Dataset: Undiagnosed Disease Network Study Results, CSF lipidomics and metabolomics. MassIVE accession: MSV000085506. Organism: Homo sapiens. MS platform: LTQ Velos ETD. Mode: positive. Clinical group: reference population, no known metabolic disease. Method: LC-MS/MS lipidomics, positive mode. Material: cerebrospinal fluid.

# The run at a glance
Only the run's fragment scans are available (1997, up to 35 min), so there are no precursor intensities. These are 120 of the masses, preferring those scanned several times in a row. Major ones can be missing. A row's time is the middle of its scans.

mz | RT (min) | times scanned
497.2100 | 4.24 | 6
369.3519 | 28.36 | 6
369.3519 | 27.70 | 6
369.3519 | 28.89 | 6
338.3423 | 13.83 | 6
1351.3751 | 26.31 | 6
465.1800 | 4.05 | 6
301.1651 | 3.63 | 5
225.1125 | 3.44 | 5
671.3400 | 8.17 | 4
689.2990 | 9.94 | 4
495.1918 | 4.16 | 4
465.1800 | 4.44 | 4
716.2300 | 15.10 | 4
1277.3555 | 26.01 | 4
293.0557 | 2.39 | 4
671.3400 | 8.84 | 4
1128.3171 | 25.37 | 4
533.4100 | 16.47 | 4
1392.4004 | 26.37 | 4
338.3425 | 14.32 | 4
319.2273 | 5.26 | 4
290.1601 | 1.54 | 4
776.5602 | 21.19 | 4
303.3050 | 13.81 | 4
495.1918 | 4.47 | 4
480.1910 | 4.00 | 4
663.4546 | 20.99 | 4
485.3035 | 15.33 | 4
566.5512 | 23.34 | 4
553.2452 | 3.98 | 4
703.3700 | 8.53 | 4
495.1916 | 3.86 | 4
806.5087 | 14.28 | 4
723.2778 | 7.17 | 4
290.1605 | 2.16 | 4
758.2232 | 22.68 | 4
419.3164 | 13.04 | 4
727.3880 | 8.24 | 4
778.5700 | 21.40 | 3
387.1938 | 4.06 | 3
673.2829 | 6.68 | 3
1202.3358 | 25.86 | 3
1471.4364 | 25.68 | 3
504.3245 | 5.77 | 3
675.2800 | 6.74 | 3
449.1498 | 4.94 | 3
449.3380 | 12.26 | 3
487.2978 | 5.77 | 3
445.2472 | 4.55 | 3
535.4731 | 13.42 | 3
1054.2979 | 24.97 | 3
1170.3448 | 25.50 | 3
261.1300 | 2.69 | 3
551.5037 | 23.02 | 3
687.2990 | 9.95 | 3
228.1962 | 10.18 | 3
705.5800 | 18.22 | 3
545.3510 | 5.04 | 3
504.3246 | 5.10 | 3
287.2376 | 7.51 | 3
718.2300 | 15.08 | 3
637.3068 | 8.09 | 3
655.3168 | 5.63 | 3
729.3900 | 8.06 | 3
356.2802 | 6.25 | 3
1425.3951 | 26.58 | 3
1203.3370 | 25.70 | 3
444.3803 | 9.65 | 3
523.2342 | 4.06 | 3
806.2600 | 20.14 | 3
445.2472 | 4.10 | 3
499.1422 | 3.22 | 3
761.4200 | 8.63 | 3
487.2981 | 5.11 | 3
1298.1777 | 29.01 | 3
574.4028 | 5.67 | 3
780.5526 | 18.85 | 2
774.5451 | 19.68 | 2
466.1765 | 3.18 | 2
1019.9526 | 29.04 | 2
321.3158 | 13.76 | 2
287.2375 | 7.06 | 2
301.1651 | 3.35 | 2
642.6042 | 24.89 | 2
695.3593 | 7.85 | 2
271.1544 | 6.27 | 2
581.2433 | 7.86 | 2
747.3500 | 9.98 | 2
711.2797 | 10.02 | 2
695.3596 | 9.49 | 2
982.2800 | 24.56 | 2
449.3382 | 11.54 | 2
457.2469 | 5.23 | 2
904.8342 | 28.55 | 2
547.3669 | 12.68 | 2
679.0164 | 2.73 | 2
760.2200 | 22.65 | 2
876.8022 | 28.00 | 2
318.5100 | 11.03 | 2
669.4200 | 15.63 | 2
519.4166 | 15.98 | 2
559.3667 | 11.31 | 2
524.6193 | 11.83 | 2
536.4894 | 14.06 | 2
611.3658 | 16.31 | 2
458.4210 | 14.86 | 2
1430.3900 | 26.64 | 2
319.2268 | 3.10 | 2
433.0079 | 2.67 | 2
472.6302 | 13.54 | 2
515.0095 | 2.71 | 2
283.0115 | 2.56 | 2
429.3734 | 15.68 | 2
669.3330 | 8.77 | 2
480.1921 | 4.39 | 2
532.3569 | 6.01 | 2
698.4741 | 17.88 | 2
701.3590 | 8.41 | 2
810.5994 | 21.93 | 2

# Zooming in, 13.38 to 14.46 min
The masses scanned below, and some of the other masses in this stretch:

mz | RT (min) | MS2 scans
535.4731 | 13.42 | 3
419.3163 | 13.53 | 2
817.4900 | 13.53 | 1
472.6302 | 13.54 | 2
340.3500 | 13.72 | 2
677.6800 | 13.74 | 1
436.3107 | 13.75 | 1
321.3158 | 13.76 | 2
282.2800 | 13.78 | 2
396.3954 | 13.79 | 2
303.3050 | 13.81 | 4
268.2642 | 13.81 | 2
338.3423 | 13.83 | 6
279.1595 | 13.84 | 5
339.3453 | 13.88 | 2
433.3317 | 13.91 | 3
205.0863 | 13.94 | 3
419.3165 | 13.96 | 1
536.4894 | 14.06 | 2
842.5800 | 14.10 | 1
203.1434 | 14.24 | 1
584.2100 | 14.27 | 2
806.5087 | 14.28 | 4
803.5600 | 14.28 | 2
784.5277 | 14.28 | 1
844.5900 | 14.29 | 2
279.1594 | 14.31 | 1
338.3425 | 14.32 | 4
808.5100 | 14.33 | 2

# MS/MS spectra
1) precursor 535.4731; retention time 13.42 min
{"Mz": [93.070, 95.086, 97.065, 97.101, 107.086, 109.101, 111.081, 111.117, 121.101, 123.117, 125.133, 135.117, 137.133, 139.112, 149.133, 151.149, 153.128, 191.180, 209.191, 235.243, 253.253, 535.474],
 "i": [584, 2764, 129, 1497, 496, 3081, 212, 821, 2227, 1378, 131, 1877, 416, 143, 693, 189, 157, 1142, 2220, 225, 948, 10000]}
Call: Composition C34H63O4+; not identified further. Confidence 0.95.
Peak assignments:
  535.474 C34H63O4+ precursor
  253.253 C17H33O+
  235.243 C17H31+
  209.191 C14H25O+
  191.180 C14H23+
  153.128 C10H17O+
  151.149 C11H19+
  149.133 C11H17+
  139.112 C9H15O+
  137.133 C10H17+
  135.117 C10H15+
  125.133 C9H17+
  123.117 C9H15+
  121.101 C9H13+
  111.117 C8H15+
  111.081 C7H11O+
  109.101 C8H13+
  107.086 C8H11+
  97.101 C7H13+
  97.065 C6H9O+
  95.086 C7H11+
  93.070 C7H9+

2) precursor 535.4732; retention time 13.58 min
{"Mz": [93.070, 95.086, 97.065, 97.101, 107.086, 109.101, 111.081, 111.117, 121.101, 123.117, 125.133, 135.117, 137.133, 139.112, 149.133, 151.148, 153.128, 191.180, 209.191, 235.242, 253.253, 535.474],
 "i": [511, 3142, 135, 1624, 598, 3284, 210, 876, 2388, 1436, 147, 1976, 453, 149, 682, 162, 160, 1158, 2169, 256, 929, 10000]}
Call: Composition C34H63O4+; not identified further. Confidence 0.95. Class: Glycerolipids.
Peak assignments:
  535.474 C34H63O4+ precursor
  253.253 C17H33O+
  235.242 C17H31+
  209.191 C14H25O+
  191.180 C14H23+
  153.128 C10H17O+
  151.148 C11H19+
  149.133 C11H17+
  139.112 C9H15O+
  137.133 C10H17+
  135.117 C10H15+
  125.133 C9H17+
  123.117 C9H15+
  121.101 C9H13+
  111.117 C8H15+
  111.081 C7H11O+
  109.101 C8H13+
  107.086 C8H11+
  97.101 C7H13+
  97.065 C6H9O+
  95.086 C7H11+
  93.070 C7H9+

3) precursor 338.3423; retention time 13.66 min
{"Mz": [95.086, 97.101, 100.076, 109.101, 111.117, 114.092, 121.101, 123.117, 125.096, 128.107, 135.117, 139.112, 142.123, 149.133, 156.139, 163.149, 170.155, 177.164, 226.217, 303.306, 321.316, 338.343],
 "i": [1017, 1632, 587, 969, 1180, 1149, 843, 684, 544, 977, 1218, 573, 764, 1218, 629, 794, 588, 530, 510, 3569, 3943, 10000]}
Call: [M+H]+ of FA 22:1 amide, C22H43NO; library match, given at the level the spectrum supports.
Peak assignments:
  338.343 C22H44NO+ precursor
  321.316 C22H41O+
  303.306 C22H39+
  226.217 C14H28NO+
  177.164 C13H21+
  170.155 C10H20NO+
  163.149 C12H19+
  156.139 C9H18NO+
  149.133 C11H17+
  142.123 C8H16NO+
  139.112 C9H15O+
  135.117 C10H15+
  128.107 C7H14NO+
  123.117 C9H15+
  121.101 C9H13+
  114.092 C6H12NO+
  111.117 C8H15+
  109.101 C8H13+
  97.101 C7H13+

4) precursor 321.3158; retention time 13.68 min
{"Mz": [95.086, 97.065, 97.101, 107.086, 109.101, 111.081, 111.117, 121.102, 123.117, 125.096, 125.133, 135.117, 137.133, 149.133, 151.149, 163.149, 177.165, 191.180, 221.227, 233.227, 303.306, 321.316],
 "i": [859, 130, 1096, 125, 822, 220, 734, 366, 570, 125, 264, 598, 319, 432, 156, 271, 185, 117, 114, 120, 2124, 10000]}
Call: Appears at about the same time as scan 3, and the two masses fit one molecule, C22H43NO, as [M+H]+ there and [M+H-NH3]+ here. The ion is then C22H41O+.
Peak assignments:
  321.316 C22H41O+ precursor
  303.306 C22H39+
  233.227 C17H29+
  221.227 C16H29+
  191.180 C14H23+
  177.165 C13H21+
  163.149 C12H19+
  151.149 C11H19+
  149.133 C11H17+
  137.133 C10H17+
  135.117 C10H15+
  125.133 C9H17+
  125.096 C8H13O+
  123.117 C9H15+
  121.102 C9H13+
  111.117 C8H15+
  111.081 C7H11O+
  109.101 C8H13+
  107.086 C8H11+
  97.101 C7H13+
  97.065 C6H9O+
  95.086 C7H11+

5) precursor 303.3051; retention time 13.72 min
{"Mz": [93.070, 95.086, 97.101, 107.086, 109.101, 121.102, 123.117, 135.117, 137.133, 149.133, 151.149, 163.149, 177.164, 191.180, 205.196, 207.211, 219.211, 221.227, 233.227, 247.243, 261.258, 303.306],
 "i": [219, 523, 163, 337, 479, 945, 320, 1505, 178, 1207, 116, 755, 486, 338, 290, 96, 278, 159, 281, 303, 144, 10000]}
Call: Composition C22H39+; not identified further. May be an in-source fragment. Confidence 1.00.
Peak assignments:
  303.306 C22H39+ precursor
  261.258 C19H33+
  247.243 C18H31+
  233.227 C17H29+
  221.227 C16H29+
  219.211 C16H27+
  207.211 C15H27+
  205.196 C15H25+
  191.180 C14H23+
  177.164 C13H21+
  163.149 C12H19+
  151.149 C11H19+
  149.133 C11H17+
  137.133 C10H17+
  135.117 C10H15+
  123.117 C9H15+
  121.102 C9H13+
  109.101 C8H13+
  107.086 C8H11+
  97.101 C7H13+
  95.086 C7H11+
  93.070 C7H9+

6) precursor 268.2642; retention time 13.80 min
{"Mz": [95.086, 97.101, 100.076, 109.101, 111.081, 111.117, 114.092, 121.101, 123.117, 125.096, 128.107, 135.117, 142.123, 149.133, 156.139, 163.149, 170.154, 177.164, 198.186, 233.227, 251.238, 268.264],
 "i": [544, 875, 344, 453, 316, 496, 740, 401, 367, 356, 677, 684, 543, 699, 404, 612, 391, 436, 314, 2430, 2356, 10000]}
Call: Composition C17H34NO+; not identified further. Confidence 0.99.
Peak assignments:
  268.264 C17H34NO+ precursor
  251.238 C17H31O+
  233.227 C17H29+
  198.186 C12H24NO+
  170.154 C10H20NO+
  156.139 C9H18NO+
  142.123 C8H16NO+
  135.117 C10H15+
  128.107 C7H14NO+
  125.096 C8H13O+
  123.117 C9H15+
  121.101 C9H13+
  114.092 C6H12NO+
  111.117 C8H15+
  111.081 C7H11O+
  109.101 C8H13+
  100.076 C5H10NO+
  97.101 C7H13+
  95.086 C7H11+

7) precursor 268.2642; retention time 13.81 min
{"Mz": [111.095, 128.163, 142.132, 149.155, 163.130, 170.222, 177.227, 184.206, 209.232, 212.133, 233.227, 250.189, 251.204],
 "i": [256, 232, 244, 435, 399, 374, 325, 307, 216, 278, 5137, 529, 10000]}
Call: Tentative composition C17H34NO+. Some main peaks are unassigned, so the spectrum may be mixed.

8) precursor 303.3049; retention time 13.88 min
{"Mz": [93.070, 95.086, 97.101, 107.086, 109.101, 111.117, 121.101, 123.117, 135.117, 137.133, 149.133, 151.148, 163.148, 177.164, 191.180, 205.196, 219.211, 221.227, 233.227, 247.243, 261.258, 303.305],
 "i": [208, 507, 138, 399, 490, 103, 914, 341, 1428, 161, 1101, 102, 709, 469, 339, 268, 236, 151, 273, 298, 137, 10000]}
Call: Composition C22H39+; not identified further. May be an in-source fragment. Confidence 1.00.
Peak assignments:
  303.305 C22H39+ precursor
  261.258 C19H33+
  247.243 C18H31+
  233.227 C17H29+
  221.227 C16H29+
  219.211 C16H27+
  205.196 C15H25+
  191.180 C14H23+
  177.164 C13H21+
  163.148 C12H19+
  151.148 C11H19+
  149.133 C11H17+
  137.133 C10H17+
  135.117 C10H15+
  123.117 C9H15+
  121.101 C9H13+
  111.117 C8H15+
  109.101 C8H13+
  107.086 C8H11+
  97.101 C7H13+
  95.086 C7H11+
  93.070 C7H9+

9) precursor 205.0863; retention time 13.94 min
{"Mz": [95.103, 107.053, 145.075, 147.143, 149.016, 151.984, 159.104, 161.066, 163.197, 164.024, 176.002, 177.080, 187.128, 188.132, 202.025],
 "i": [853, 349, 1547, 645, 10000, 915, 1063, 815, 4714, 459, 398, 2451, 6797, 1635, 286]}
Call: Tentative composition C12H13O3+. A better scan would help confirm this. Some main peaks are unassigned, so the spectrum may be mixed.

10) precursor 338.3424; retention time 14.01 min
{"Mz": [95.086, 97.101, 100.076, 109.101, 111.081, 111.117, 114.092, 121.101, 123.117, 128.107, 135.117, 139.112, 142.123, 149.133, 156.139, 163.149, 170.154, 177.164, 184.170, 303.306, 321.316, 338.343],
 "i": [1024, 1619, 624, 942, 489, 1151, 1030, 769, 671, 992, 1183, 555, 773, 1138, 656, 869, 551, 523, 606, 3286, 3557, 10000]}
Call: FA 22:1 amide, C22H43NO, [M+H]+ (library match).
Peak assignments:
  338.343 C22H44NO+ precursor
  321.316 C22H41O+
  303.306 C22H39+
  184.170 C11H22NO+
  177.164 C13H21+
  170.154 C10H20NO+
  163.149 C12H19+
  156.139 C9H18NO+
  149.133 C11H17+
  142.123 C8H16NO+
  139.112 C9H15O+
  135.117 C10H15+
  128.107 C7H14NO+
  123.117 C9H15+
  121.101 C9H13+
  114.092 C6H12NO+
  111.117 C8H15+
  109.101 C8H13+
  97.101 C7H13+

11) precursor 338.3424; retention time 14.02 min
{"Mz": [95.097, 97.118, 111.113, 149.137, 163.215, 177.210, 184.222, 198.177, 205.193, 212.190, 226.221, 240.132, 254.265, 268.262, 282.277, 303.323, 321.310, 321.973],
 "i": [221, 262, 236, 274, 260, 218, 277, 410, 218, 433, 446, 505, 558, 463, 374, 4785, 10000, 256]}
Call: Composition C22H44NO+; not identified further. A better scan would help confirm this. Some main peaks are unassigned, so the spectrum may be mixed.

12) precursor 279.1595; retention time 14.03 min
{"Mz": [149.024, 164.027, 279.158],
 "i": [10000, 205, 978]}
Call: C16H23O4+; most likely C16H22O4 as [M+H]+. No structure assigned. Confidence 0.93.
Peak assignments:
  279.158 C16H23O4+ precursor
  149.024 C8H5O3+

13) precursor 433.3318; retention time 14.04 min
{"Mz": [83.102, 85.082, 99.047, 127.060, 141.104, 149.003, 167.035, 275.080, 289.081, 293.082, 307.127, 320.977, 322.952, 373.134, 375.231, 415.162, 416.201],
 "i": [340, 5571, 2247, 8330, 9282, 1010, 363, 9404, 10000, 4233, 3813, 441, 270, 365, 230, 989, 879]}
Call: Composition C27H45O4+; not identified further. A better scan would help confirm this. Some main peaks are unassigned, so the spectrum may be mixed.

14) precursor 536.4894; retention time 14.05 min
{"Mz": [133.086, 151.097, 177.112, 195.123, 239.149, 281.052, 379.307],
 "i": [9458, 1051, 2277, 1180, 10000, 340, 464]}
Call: By mass alone: 151.097 C6H15O4+, 133.086 C6H13O3+. No confident formula. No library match.

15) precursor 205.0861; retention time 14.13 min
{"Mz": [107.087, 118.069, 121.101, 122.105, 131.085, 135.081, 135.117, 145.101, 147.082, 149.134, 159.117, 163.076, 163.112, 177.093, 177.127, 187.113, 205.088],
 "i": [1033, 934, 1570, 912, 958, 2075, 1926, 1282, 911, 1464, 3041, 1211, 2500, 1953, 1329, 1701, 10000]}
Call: Tentative composition C12H13O3+. A better scan would help confirm this.

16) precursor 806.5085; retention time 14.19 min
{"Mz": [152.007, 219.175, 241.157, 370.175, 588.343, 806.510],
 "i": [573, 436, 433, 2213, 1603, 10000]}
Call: [M+Na]+ of C48H69N3O6; a weak lead is CC(C)Cc1cc(Cn2c(=O)n(Cc3cc(CC(C)C)c(O)c(C(C)(C)C)c3)c(=O)n(Cc3cc(CC(C)C)c(O)c(C(C)(C)C)c3)c2=O)cc(C(C)(C)C)c1O or something close to it. Confidence 0.51.
Peak assignments:
  806.510 C48H69N3NaO6+ precursor
  370.175 C18H25N3NaO4+
  241.157 C15H22NaO+
  219.175 C15H23O+
  152.007 C3H3N3NaO3+

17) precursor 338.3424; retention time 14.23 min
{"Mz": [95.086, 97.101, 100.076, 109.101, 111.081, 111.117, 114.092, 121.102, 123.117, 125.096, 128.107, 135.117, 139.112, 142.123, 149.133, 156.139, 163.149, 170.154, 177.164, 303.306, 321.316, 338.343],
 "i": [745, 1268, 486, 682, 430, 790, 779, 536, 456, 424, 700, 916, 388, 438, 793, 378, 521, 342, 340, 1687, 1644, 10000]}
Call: C22H44NO+; most likely C22H43NO as [M+H]+. No structure assigned. Confidence 0.97. Class: Fatty Acyls.
Peak assignments:
  338.343 C22H44NO+ precursor
  321.316 C22H41O+
  303.306 C22H39+
  177.164 C13H21+
  170.154 C10H20NO+
  163.149 C12H19+
  156.139 C9H18NO+
  149.133 C11H17+
  142.123 C8H16NO+
  139.112 C9H15O+
  135.117 C10H15+
  128.107 C7H14NO+
  125.096 C8H13O+
  123.117 C9H15+
  121.102 C9H13+
  114.092 C6H12NO+
  111.117 C8H15+
  111.081 C7H11O+
  109.101 C8H13+
  100.076 C5H10NO+
  97.101 C7H13+
  95.086 C7H11+

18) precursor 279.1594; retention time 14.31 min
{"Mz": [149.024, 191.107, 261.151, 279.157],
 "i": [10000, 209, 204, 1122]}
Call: C16H23O4+; most likely C16H22O4 as [M+H]+. No structure assigned. Confidence 0.89.
Ranked candidates for C16H22O4 [M+H]+:
  Dibutyl phthalate, CCCCOC(=O)c1ccccc1C(=O)OCCCC (0.35)
  Diisobutyl phthalate, CC(C)COC(=O)c1ccccc1C(=O)OCC(C)C (0.06)
  Octyl hydrogen phthalate, CCCCCCCCOC(=O)c1ccccc1C(=O)O (0.05)
  other (0.54)
Peak assignments:
  279.157 C16H23O4+ precursor
  149.024 C8H5O3+

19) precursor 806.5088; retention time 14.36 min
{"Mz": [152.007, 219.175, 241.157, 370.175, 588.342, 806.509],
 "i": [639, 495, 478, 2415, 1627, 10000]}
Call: [M+Na]+ of C48H69N3O6; a weak lead is CC(C)Cc1cc(Cn2c(=O)n(Cc3cc(CC(C)C)c(O)c(C(C)(C)C)c3)c(=O)n(Cc3cc(CC(C)C)c(O)c(C(C)(C)C)c3)c2=O)cc(C(C)(C)C)c1O or something close to it. Confidence 0.51.
Peak assignments:
  806.509 C48H69N3NaO6+ precursor
  370.175 C18H25N3NaO4+
  241.157 C15H22NaO+
  219.175 C15H23O+
  152.007 C3H3N3NaO3+

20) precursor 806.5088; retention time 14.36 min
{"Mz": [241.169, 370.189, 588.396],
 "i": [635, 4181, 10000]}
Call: C48H69N3NaO6+; most likely C48H69N3O6 as [M+Na]+. No structure assigned. A better scan would help confirm this. Confidence 0.75.
Peak assignments:
  370.189 C22H25N3NaO+
  241.169 C14H22N2Na+

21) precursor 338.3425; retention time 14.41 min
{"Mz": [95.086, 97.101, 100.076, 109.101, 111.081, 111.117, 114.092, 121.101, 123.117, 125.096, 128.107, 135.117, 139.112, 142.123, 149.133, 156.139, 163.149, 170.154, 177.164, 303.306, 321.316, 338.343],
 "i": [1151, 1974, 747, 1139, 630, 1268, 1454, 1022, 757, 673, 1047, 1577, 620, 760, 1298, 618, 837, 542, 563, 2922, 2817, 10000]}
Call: C22H44NO+; most likely C22H43NO as [M+H]+. No structure assigned. Confidence 0.97.
Peak assignments:
  338.343 C22H44NO+ precursor
  321.316 C22H41O+
  303.306 C22H39+
  177.164 C13H21+
  170.154 C10H20NO+
  163.149 C12H19+
  156.139 C9H18NO+
  149.133 C11H17+
  142.123 C8H16NO+
  139.112 C9H15O+
  135.117 C10H15+
  128.107 C7H14NO+
  125.096 C8H13O+
  123.117 C9H15+
  121.101 C9H13+
  114.092 C6H12NO+
  111.117 C8H15+
  111.081 C7H11O+
  109.101 C8H13+
  100.076 C5H10NO+
  97.101 C7H13+
  95.086 C7H11+

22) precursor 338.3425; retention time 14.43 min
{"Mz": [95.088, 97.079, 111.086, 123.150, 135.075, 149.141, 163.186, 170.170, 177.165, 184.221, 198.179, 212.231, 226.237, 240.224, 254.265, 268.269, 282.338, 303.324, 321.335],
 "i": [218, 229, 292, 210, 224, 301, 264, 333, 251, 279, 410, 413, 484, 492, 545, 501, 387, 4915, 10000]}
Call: Composition C22H44NO+; not identified further. A better scan would help confirm this. Some main peaks are unassigned, so the spectrum may be mixed.

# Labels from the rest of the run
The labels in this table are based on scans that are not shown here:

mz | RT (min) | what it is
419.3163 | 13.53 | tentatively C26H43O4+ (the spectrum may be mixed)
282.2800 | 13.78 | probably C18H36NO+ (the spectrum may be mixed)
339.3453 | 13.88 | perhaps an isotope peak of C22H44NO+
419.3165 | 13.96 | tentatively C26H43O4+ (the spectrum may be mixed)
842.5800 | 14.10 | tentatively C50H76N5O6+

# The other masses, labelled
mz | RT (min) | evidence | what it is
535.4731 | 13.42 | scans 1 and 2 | C34H63O4+
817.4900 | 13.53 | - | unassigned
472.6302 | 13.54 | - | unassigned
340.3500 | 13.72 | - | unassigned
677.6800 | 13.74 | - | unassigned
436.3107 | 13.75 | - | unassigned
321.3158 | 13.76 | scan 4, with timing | probably [M+H-NH3]+ of the molecule that gives 338.3423 (putatively FA 22:1 amide), usually a lab contaminant
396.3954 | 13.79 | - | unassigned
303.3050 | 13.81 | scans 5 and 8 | C22H39+
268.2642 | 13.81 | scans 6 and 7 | C17H34NO+
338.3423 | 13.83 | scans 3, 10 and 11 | putatively FA 22:1 amide, C22H43NO [M+H]+, usually a lab contaminant
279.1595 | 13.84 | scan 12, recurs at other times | probably C16H22O4 [M+H]+ (perhaps background, or a peak's tail)
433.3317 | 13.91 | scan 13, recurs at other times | probably C27H45O4+ (the spectrum may be mixed) (perhaps background, or a peak's tail)
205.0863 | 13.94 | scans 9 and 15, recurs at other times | tentatively C12H13O3+ (the spectrum may be mixed) (perhaps background, or a peak's tail)
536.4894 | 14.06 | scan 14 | unassigned
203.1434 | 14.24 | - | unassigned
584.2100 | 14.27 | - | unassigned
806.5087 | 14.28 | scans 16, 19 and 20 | tentatively CC(C)Cc1cc(Cn2c(=O)n(Cc3cc(CC(C)C)c(O)c(C(C)(C)C)c3)c(=O)n(Cc3cc(CC(C)C)c(O)c(C(C)(C)C)c3)c2=O)cc(C(C)(C)C)c1O or an isomer, C48H69N3O6 [M+Na]+, usually a lab contaminant
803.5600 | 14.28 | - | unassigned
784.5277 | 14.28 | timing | probably [M+H]+ of the molecule that gives 806.5087 (C48H69N3O6), usually a lab contaminant
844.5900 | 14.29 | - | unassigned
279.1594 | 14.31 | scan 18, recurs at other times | probably C16H22O4 [M+H]+ (perhaps background, or a peak's tail)
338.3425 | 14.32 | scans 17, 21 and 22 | probably C22H43NO [M+H]+
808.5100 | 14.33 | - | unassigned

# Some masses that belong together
- At 13.83 min, 2 masses probably come from one molecule, putatively FA 22:1 amide (C22H43NO), usually a lab contaminant: 338.3423 [M+H]+ and 321.3158 [M+H-NH3]+.
- At 14.28 min, 2 masses probably come from one molecule, tentatively CC(C)Cc1cc(Cn2c(=O)n(Cc3cc(CC(C)C)c(O)c(C(C)(C)C)c3)c(=O)n(Cc3cc(CC(C)C)c(O)c(C(C)(C)C)c3)c2=O)cc(C(C)(C)C)c1O or an isomer (C48H69N3O6), usually a lab contaminant: 806.5087 [M+Na]+ and 784.5277 [M+H]+.